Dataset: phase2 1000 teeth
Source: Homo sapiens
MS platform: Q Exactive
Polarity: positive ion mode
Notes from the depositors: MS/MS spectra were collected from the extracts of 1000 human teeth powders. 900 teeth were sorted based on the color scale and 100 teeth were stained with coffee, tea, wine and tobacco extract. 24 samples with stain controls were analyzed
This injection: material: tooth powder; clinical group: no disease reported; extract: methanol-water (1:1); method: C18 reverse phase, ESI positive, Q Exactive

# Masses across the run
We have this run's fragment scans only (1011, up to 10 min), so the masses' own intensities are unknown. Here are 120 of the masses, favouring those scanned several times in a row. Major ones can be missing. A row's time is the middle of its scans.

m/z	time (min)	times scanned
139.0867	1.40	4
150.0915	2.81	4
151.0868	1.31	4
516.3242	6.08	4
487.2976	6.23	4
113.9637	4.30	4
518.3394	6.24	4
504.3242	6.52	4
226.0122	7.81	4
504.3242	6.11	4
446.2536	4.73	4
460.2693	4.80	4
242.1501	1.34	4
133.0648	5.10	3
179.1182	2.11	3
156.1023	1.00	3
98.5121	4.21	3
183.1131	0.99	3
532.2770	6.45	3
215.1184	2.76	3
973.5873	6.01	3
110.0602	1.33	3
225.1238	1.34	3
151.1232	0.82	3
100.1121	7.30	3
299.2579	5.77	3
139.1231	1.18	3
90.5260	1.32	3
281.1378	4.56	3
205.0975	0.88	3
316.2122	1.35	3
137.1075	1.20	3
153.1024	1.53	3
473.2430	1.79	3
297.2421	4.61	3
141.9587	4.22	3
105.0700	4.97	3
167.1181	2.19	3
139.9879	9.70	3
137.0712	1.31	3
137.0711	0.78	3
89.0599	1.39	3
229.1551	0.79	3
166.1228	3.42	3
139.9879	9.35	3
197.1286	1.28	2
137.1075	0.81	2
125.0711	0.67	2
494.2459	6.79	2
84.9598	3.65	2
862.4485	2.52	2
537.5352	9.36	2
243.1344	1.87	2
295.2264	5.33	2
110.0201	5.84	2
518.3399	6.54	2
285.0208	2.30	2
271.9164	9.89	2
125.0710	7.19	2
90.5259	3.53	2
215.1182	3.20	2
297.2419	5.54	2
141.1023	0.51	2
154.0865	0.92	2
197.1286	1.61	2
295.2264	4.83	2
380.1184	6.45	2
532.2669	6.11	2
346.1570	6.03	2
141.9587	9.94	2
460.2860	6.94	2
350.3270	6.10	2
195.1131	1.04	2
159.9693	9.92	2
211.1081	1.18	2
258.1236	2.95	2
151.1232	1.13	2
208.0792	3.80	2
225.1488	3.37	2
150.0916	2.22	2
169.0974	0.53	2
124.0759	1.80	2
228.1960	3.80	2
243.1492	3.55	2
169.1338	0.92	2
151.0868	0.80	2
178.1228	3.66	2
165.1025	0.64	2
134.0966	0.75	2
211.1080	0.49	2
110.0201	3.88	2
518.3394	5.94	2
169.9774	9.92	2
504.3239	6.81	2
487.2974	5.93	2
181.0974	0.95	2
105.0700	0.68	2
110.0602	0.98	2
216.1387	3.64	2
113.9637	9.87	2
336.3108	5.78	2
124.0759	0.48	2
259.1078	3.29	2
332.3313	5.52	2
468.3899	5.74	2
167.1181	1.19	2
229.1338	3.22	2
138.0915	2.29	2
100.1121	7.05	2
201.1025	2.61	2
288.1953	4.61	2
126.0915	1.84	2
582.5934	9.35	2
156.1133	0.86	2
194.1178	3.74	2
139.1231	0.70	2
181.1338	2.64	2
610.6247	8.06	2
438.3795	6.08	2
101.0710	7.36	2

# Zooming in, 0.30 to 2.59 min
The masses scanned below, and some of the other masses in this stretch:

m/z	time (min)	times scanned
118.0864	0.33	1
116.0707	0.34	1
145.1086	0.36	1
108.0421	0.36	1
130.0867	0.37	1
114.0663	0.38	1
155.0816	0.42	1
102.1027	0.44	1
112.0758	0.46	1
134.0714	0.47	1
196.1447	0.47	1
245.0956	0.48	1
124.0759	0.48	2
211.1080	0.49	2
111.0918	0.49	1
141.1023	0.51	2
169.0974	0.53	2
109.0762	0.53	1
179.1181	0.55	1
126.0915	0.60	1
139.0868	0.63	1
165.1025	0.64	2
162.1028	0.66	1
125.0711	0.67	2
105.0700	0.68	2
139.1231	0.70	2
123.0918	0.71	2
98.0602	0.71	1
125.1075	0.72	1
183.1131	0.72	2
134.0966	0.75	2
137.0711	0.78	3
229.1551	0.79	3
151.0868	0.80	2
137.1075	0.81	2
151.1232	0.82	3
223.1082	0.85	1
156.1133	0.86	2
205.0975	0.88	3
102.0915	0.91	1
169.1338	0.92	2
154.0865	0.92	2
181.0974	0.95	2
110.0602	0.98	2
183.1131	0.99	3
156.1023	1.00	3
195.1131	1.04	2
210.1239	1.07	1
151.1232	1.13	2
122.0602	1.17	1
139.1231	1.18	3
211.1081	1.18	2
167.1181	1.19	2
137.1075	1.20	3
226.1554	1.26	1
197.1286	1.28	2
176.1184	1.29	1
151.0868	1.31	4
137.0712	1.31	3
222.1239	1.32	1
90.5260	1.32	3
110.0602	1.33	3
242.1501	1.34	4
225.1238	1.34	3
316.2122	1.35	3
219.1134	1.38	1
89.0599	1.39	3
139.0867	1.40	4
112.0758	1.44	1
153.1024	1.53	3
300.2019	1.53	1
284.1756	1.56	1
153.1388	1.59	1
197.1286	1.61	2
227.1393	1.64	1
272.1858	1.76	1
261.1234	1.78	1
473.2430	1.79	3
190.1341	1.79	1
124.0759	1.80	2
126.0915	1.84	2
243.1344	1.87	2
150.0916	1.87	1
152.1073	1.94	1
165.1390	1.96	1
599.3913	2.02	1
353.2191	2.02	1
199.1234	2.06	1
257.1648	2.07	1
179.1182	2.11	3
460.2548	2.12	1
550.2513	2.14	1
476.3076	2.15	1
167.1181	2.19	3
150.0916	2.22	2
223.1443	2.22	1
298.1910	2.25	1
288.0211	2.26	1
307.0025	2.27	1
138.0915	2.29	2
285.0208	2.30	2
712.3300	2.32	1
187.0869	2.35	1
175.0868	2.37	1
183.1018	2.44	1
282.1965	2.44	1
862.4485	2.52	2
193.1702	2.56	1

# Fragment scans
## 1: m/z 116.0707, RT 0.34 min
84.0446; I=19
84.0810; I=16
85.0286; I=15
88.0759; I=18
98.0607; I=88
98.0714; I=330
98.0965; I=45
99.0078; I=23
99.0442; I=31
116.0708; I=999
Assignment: Mass differences fit H2O to 98.0607. Ion formula C5H10NO2+; adduct and structure open.

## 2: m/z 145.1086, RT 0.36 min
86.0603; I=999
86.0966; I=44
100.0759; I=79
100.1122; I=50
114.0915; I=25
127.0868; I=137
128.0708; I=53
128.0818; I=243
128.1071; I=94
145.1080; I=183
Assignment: Mass differences fit NH3 to 128.0818. Likely 4-guanidinobutanamide, NC(=O)CCCN=C(N)N (C5H12N4O, [M+H]+). (p = 0.85). Class: Carboxylic acids and derivatives.
Ranked candidates for C5H12N4O [M+H]+:
4-guanidinobutanamide, NC(=O)CCCN=C(N)N (85%)
4-(hydrazinylmethylideneamino)butanamide, NN=CNCCCC(N)=O (4%)
something else (11%)

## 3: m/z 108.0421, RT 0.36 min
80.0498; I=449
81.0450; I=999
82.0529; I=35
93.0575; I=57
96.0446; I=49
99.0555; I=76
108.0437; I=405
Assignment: Unassigned.

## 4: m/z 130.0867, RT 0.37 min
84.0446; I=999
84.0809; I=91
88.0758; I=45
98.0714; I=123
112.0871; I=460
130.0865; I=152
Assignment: Mass differences fit C2H6O to 84.0446. Ion C6H12NO2+, likely [M+H]+ of C6H11NO2; structure open. (p = 0.85)

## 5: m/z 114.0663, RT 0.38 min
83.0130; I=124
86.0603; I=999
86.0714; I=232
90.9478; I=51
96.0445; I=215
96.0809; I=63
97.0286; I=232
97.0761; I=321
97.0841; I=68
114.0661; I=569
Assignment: Mass differences fit CO to 86.0714. Ion C4H8N3O+, likely [M+H]+ of C4H7N3O; structure open.

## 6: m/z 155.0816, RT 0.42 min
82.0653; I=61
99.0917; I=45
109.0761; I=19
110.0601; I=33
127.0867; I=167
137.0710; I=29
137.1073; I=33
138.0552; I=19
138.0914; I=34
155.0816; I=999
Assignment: Mass differences fit H2O to 137.0710, CO to 127.0867, CH3NO to 110.0601, CH2O2 to 109.0761. [M+H]+ of C7H10N2O2; probably Cyclo-prolylglycine, O=C1NCC(=O)N2CCCC12 or a near isomer. (p = 0.82) Class: Carboxylic acids and derivatives.

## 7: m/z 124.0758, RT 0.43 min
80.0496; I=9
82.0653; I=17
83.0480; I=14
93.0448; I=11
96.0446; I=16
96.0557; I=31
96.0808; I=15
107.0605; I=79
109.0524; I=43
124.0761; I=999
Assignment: Mass differences fit CO to 96.0808, C2H4 to 96.0446, C2H2O to 82.0653. Ion C7H10NO+, likely [M+H]+ of C7H9NO; structure open.

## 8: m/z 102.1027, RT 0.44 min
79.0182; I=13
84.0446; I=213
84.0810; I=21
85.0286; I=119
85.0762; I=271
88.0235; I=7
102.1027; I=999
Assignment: Mass differences fit NH3 to 85.0762. Ion C4H12N3+, likely [M+H]+ of C4H11N3; structure open.

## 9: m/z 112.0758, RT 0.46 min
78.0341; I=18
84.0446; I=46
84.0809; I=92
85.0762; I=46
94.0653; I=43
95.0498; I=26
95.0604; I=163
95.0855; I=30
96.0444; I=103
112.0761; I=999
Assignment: Mass differences fit NH3 to 95.0498, H2O to 94.0653, CO to 84.0809, C2H4 to 84.0446. Ion formula C6H10NO+; adduct and structure open. (p = 0.99)

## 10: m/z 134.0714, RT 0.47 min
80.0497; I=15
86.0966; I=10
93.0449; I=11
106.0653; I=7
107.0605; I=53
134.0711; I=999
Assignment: Ion C7H8N3+, likely [M+H]+ of C7H7N3; structure open. (p = 0.95).
Ranked candidates for C7H7N3 [M+H]+:
6-Aminoindazole, Nc1ccc2cn[nH]c2c1 (29%)
1H-indazol-5-amine, Nc1ccc2[nH]ncc2c1 (5%)
something else (66%)

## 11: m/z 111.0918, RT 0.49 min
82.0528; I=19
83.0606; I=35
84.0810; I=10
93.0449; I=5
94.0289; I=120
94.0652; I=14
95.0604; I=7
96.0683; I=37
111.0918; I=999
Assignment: Mass differences fit NH3 to 94.0652, C2H4 to 83.0606. Ion formula C6H11N2+; adduct and structure open.

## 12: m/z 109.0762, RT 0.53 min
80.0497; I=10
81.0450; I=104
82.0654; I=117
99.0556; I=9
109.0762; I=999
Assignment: Ion formula C6H9N2+; adduct and structure open. (p = 1.00)

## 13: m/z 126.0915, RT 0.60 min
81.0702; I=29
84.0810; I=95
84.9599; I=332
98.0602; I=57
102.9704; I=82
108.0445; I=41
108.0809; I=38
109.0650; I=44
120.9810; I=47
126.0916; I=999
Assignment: Mass differences fit NH3 to 109.0650, H2O to 108.0809, C2H4 to 98.0602, C2H2O to 84.0810. Ion formula C7H12NO+; adduct and structure open.

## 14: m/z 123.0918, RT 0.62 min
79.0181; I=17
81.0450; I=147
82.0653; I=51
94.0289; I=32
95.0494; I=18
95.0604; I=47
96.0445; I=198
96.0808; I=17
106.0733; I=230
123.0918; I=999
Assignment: Mass differences fit C2H4 to 95.0604, C3H6 to 81.0450. Ion formula probably C7H11N2+.

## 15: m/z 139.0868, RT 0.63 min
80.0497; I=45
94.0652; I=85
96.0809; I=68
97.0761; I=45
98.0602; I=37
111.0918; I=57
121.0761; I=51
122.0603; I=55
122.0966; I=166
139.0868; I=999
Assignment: Mass differences fit NH3 to 122.0603, CO to 111.0918, HNCO to 96.0809, CH3NO to 94.0652. Ion C7H11N2O+, likely [M+H]+ of C7H10N2O; structure open. (p = 0.80)

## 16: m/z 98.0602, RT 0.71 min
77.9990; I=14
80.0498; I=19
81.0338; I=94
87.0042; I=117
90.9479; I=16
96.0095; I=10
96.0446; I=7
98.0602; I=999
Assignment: Mass differences fit NH3 to 81.0338, H2O to 80.0498. Ion C5H8NO+, likely [M+H]+ of C5H7NO; structure open.

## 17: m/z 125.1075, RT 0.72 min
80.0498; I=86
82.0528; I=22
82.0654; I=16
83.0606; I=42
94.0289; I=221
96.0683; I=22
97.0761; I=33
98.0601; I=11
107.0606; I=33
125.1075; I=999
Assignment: Mass differences fit C2H4 to 97.0761, C3H6 to 83.0606, C2H7N to 80.0498. Ion formula C7H13N2+; adduct and structure open.

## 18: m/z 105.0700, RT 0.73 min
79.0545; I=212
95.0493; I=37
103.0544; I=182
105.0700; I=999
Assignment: Ion formula C8H9+; adduct and structure open.

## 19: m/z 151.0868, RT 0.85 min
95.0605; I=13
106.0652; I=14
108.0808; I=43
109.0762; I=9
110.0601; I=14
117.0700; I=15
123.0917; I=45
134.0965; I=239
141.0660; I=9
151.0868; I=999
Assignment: Mass differences fit CO to 123.0917, HNCO to 108.0808. Ion C8H11N2O+, likely [M+H]+ of C8H10N2O; structure open.

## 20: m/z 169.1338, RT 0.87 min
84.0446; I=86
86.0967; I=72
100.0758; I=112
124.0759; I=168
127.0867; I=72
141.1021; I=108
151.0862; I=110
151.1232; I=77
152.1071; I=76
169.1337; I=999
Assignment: Mass differences fit NH3 to 152.1071, H2O to 151.1232, C2H4 to 141.1021, C2H7N to 124.0759. Ion C9H17N2O+, likely [M+H]+ of C9H16N2O; structure open. (p = 0.77)

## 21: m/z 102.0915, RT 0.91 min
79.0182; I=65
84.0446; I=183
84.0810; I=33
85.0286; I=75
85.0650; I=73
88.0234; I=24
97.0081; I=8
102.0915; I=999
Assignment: Mass differences fit NH3 to 85.0650, H2O to 84.0810. Ion formula C5H12NO+; adduct and structure open.

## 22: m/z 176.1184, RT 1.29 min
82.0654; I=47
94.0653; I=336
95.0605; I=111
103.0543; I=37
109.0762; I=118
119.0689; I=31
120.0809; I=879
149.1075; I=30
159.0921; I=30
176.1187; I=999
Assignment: Ion formula C10H14N3+; adduct and structure open. (p = 0.99)

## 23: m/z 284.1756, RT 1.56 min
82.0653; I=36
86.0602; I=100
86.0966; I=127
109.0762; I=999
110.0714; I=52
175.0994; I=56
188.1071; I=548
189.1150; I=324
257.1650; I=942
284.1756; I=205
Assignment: Ion formula C17H22N3O+; adduct and structure open. (p = 0.96)

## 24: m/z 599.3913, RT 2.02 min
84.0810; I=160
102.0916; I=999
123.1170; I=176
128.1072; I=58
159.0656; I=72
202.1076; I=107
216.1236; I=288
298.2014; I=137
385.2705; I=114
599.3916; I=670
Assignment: Small ions: 159.0656 C7H11O4+, 128.1072 C7H14NO+, 123.1170 C9H15+, 102.0916 C5H12NO+, 84.0810 C5H10N+. Possible markers: 84.0810 (lysine or pipecolate immonium). Candidate ion formulas, none certain: C31H55N2O9+, score 0.48.

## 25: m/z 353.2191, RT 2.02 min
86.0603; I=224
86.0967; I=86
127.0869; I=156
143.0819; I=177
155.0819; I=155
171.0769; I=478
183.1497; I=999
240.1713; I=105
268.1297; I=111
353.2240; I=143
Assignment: Ion C17H29N4O4+, likely [M+H]+ of C17H28N4O4; structure open. (p = 0.81) Class: Carboxylic acids and derivatives.

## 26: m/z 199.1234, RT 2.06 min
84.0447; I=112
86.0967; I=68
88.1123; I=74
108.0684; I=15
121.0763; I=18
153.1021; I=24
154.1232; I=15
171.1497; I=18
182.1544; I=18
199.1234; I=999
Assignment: Mass differences fit C6H6 to 121.0763. Ion formula probably C13H15N2+. Another ion of the same compound would help confirm this.

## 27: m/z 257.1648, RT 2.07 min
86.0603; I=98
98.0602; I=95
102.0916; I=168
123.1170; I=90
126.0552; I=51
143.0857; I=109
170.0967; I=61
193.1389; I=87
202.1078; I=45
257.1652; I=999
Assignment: Small ions: 170.0967 C12H12N+, 143.0857 C11H11+, 123.1170 C9H15+, 98.0602 C5H8NO+, 86.0603 C4H8NO+. Candidate ion formulas, none certain: C16H21N2O+, score 0.88. If right, neutral C16H20N2O, [M+H]+.

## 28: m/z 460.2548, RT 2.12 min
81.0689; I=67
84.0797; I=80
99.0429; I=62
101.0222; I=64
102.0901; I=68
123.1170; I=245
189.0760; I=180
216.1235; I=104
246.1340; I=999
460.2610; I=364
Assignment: Ion C22H38NO9+, likely [M+H]+ of C22H37NO9; structure open. (p = 0.86).
Ranked candidates for C22H37NO9 [M+H]+:
COC(=O)CCC(=O)OC1CC(C)(C)N(CCOC(=O)CCC(=O)OCCO)C(C)(C)C1 (in silico) (20%)
something else (80%)

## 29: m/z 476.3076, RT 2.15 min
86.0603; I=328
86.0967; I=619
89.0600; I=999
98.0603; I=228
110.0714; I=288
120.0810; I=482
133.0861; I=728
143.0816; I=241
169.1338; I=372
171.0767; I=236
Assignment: Ion formula probably C20H46NO11+. This scan alone may not settle the call. (p = 0.73)

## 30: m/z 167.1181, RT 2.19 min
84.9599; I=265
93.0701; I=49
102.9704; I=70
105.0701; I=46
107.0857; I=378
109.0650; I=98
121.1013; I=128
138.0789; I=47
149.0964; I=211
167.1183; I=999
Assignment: Ion C9H15N2O+, likely [M+H]+ of C9H14N2O; structure open.

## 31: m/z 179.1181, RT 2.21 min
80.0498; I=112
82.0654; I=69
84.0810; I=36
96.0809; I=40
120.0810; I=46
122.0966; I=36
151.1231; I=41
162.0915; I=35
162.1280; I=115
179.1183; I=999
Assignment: Mass differences fit NH3 to 162.0915, CO to 151.1231. Ion formula C10H15N2O+; adduct and structure open. (p = 0.93)

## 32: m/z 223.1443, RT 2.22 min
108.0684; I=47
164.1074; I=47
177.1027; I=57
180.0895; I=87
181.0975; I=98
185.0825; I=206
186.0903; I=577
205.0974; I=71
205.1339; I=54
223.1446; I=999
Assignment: Mass differences fit C3H6 to 181.0975. Ion formula probably C12H19N2O2+.

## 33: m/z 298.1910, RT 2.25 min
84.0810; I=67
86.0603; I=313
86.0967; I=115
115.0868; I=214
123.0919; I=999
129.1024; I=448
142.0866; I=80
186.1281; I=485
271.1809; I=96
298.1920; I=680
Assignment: Small ions: 129.1024 C6H13N2O+, 123.0919 C7H11N2+, 115.0868 C5H11N2O+, 86.0967 C5H12N+, 86.0603 C4H8NO+. Candidate ion formulas, none certain: C18H24N3O+, score 0.09.

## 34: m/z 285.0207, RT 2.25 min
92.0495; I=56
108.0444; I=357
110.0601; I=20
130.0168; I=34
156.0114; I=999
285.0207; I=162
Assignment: [M+H]+ of Sulfachloropyridazine (C10H9ClN4O2S); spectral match. Nc1ccc(S(=O)(=O)Nc2ccc(Cl)nn2)cc1. (Benzene and substituted derivatives)

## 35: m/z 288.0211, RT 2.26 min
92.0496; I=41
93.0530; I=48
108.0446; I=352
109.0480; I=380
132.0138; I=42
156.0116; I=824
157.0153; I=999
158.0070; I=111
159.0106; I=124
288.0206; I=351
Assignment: Tentatively Cc1onc(NS(=O)(=O)c2ccc(N)cc2)c1Cl (C10H10ClN3O3S, [M+H]+). (p = 0.65).
Ranked candidates for C10H10ClN3O3S [M+H]+:
Cc1onc(NS(=O)(=O)c2ccc(N)cc2)c1Cl (65%)
something else (35%)

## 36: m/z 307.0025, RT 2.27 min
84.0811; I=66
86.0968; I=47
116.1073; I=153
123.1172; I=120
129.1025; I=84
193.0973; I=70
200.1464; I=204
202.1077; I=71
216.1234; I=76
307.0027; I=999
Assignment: Comes out with scan 34, and together they fit one molecule, C10H9ClN4O2S, as [M+H]+ there and [M+Na]+ here. The ion is then C10H9ClN4NaO2S+.

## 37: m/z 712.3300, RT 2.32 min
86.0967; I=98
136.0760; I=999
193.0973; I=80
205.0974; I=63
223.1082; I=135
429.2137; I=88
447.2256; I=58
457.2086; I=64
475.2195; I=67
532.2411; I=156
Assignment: Ion C34H46N7O10+, likely [M+H]+ of C34H45N7O10; structure open. (p = 0.88).
Ranked candidates for C34H45N7O10 [M+H]+:
CC(C)CC(NC(=O)C1CCC(=O)N1)C(=O)NC(CO)C(=O)NC(Cc1ccc(O)cc1)C(=O)NCC(=O)NC(Cc1ccc(O)cc1)C(N)=O (in silico) (11%)
CCC(C)C(NC(=O)C1CCC(=O)N1)C(=O)NC(CO)C(=O)NC(Cc1ccc(O)cc1)C(=O)NCC(=O)NC(Cc1ccc(O)cc1)C(N)=O (in silico) (3%)
something else (86%)

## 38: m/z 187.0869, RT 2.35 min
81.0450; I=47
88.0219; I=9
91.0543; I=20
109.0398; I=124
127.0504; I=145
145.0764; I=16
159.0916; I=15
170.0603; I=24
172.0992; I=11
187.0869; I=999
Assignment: Mass differences fit NH3 to 170.0603, CO to 159.0916, C2H2O to 145.0764, C6H6 to 109.0398. Ion C11H11N2O+, likely [M+H]+ of C11H10N2O; structure open. (p = 0.84)

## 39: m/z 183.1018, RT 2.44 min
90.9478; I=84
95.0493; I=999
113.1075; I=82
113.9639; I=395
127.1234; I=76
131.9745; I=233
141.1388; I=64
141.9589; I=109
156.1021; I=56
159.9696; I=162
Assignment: Ion formula probably C10H15O3+. May be an in-source fragment. (p = 0.79)

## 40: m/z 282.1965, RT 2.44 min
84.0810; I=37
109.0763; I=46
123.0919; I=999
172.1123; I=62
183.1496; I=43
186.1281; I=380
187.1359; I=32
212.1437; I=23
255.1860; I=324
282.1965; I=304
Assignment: Mass differences fit HCN to 255.1860. Ion formula C18H24N3+; adduct and structure open. This scan alone may not settle the call. (p = 0.91)

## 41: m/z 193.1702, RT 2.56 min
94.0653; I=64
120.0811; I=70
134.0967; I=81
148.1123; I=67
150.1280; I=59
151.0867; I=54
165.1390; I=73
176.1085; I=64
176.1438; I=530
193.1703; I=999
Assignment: Ion C12H21N2+, likely [M+H]+ of C12H20N2; structure open. (p = 0.86)

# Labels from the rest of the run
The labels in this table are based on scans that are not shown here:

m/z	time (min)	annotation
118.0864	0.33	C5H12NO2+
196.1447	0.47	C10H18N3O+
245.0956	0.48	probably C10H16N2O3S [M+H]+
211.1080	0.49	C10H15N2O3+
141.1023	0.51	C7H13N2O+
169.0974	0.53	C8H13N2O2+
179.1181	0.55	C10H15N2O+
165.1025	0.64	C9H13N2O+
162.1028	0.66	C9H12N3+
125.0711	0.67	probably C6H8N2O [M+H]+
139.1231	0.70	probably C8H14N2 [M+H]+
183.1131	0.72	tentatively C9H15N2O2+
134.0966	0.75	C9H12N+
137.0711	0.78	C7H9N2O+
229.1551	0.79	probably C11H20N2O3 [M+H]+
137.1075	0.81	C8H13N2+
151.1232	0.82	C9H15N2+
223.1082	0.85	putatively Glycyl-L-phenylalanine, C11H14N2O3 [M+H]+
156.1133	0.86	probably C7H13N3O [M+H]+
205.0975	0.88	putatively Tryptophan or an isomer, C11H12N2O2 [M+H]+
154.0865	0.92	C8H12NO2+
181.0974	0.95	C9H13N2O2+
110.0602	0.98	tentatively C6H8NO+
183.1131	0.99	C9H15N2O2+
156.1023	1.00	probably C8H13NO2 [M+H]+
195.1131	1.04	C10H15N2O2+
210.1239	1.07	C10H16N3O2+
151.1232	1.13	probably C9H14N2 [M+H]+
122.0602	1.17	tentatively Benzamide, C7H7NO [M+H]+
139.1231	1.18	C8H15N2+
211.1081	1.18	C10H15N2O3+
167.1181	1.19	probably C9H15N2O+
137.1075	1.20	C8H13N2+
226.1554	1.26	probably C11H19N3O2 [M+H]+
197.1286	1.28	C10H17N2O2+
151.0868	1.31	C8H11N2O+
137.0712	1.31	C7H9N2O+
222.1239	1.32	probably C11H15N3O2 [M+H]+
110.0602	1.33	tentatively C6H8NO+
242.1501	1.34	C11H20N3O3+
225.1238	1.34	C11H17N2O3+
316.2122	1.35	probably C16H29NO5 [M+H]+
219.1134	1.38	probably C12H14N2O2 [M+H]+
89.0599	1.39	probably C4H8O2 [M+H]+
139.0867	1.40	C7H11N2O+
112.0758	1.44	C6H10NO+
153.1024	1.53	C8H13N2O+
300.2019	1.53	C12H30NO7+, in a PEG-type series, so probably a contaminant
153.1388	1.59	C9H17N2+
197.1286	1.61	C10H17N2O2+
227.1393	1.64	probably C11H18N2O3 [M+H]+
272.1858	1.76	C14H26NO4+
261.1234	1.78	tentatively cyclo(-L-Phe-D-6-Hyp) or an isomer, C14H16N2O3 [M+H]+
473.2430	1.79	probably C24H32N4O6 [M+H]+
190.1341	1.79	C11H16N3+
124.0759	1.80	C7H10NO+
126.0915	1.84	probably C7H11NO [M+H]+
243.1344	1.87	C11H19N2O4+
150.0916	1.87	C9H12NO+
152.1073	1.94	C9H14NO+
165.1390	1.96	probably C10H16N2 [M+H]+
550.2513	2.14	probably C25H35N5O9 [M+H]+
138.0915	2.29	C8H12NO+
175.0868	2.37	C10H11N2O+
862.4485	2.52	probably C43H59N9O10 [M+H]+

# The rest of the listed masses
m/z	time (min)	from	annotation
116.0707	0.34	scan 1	probably C5H10NO2+
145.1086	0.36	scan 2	likely 4-guanidinobutanamide, C5H12N4O [M+H]+
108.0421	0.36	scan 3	not assigned
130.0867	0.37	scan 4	probably C6H11NO2 [M+H]+
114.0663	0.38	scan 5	probably C4H7N3O [M+H]+
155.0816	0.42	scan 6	likely Cyclo-prolylglycine or an isomer, C7H10N2O2 [M+H]+
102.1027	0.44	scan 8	probably C4H11N3 [M+H]+
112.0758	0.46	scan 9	C6H10NO+
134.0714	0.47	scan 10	probably C7H7N3 [M+H]+
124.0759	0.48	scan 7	probably C7H9NO [M+H]+
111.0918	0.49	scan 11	probably C6H11N2+
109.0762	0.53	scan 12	C6H9N2+
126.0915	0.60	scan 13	probably C7H12NO+
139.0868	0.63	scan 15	probably C7H10N2O [M+H]+
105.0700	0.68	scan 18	probably C8H9+
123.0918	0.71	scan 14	tentatively C7H11N2+
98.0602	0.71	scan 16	probably C5H7NO [M+H]+
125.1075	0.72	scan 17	probably C7H13N2+
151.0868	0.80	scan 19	probably C8H10N2O [M+H]+
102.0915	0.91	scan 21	probably C5H12NO+
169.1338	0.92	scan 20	probably C9H16N2O [M+H]+
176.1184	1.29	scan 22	C10H14N3+
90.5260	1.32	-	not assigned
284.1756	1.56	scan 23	C17H22N3O+
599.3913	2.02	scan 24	not assigned
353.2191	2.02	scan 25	probably C17H28N4O4 [M+H]+
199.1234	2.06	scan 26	tentatively C13H15N2+
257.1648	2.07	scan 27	not assigned
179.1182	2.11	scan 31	C10H15N2O+
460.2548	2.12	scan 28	probably C22H37NO9 [M+H]+
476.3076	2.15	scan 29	tentatively C20H46NO11+, in a PEG-type series, so probably a contaminant
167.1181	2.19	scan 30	probably C9H14N2O [M+H]+
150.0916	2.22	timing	probably [M+H-NH3]+ of the molecule that gives 167.1181 (C9H14N2O)
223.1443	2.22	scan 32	tentatively C12H19N2O2+
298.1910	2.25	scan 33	not assigned
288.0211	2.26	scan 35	tentatively Cc1onc(NS(=O)(=O)c2ccc(N)cc2)c1Cl, C10H10ClN3O3S [M+H]+, often an added standard
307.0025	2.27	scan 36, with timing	probably [M+Na]+ of the molecule that gives 285.0208 (putatively Sulfachloropyridazine), often an added standard
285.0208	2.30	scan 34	putatively Sulfachloropyridazine, C10H9ClN4O2S [M+H]+, often an added standard
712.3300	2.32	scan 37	probably C34H45N7O10 [M+H]+
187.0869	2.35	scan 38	probably C11H10N2O [M+H]+
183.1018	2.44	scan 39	tentatively C10H15O3+
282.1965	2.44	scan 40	probably C18H24N3+
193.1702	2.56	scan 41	probably C12H20N2 [M+H]+

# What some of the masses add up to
- At 2.19 min, 2 masses probably come from one molecule, C9H14N2O: 167.1181 [M+H]+ and 150.0916 [M+H-NH3]+.
- At 2.30 min, 2 masses probably come from one molecule, putatively Sulfachloropyridazine (C10H9ClN4O2S), often an added standard: 285.0208 [M+H]+ and 307.0025 [M+Na]+.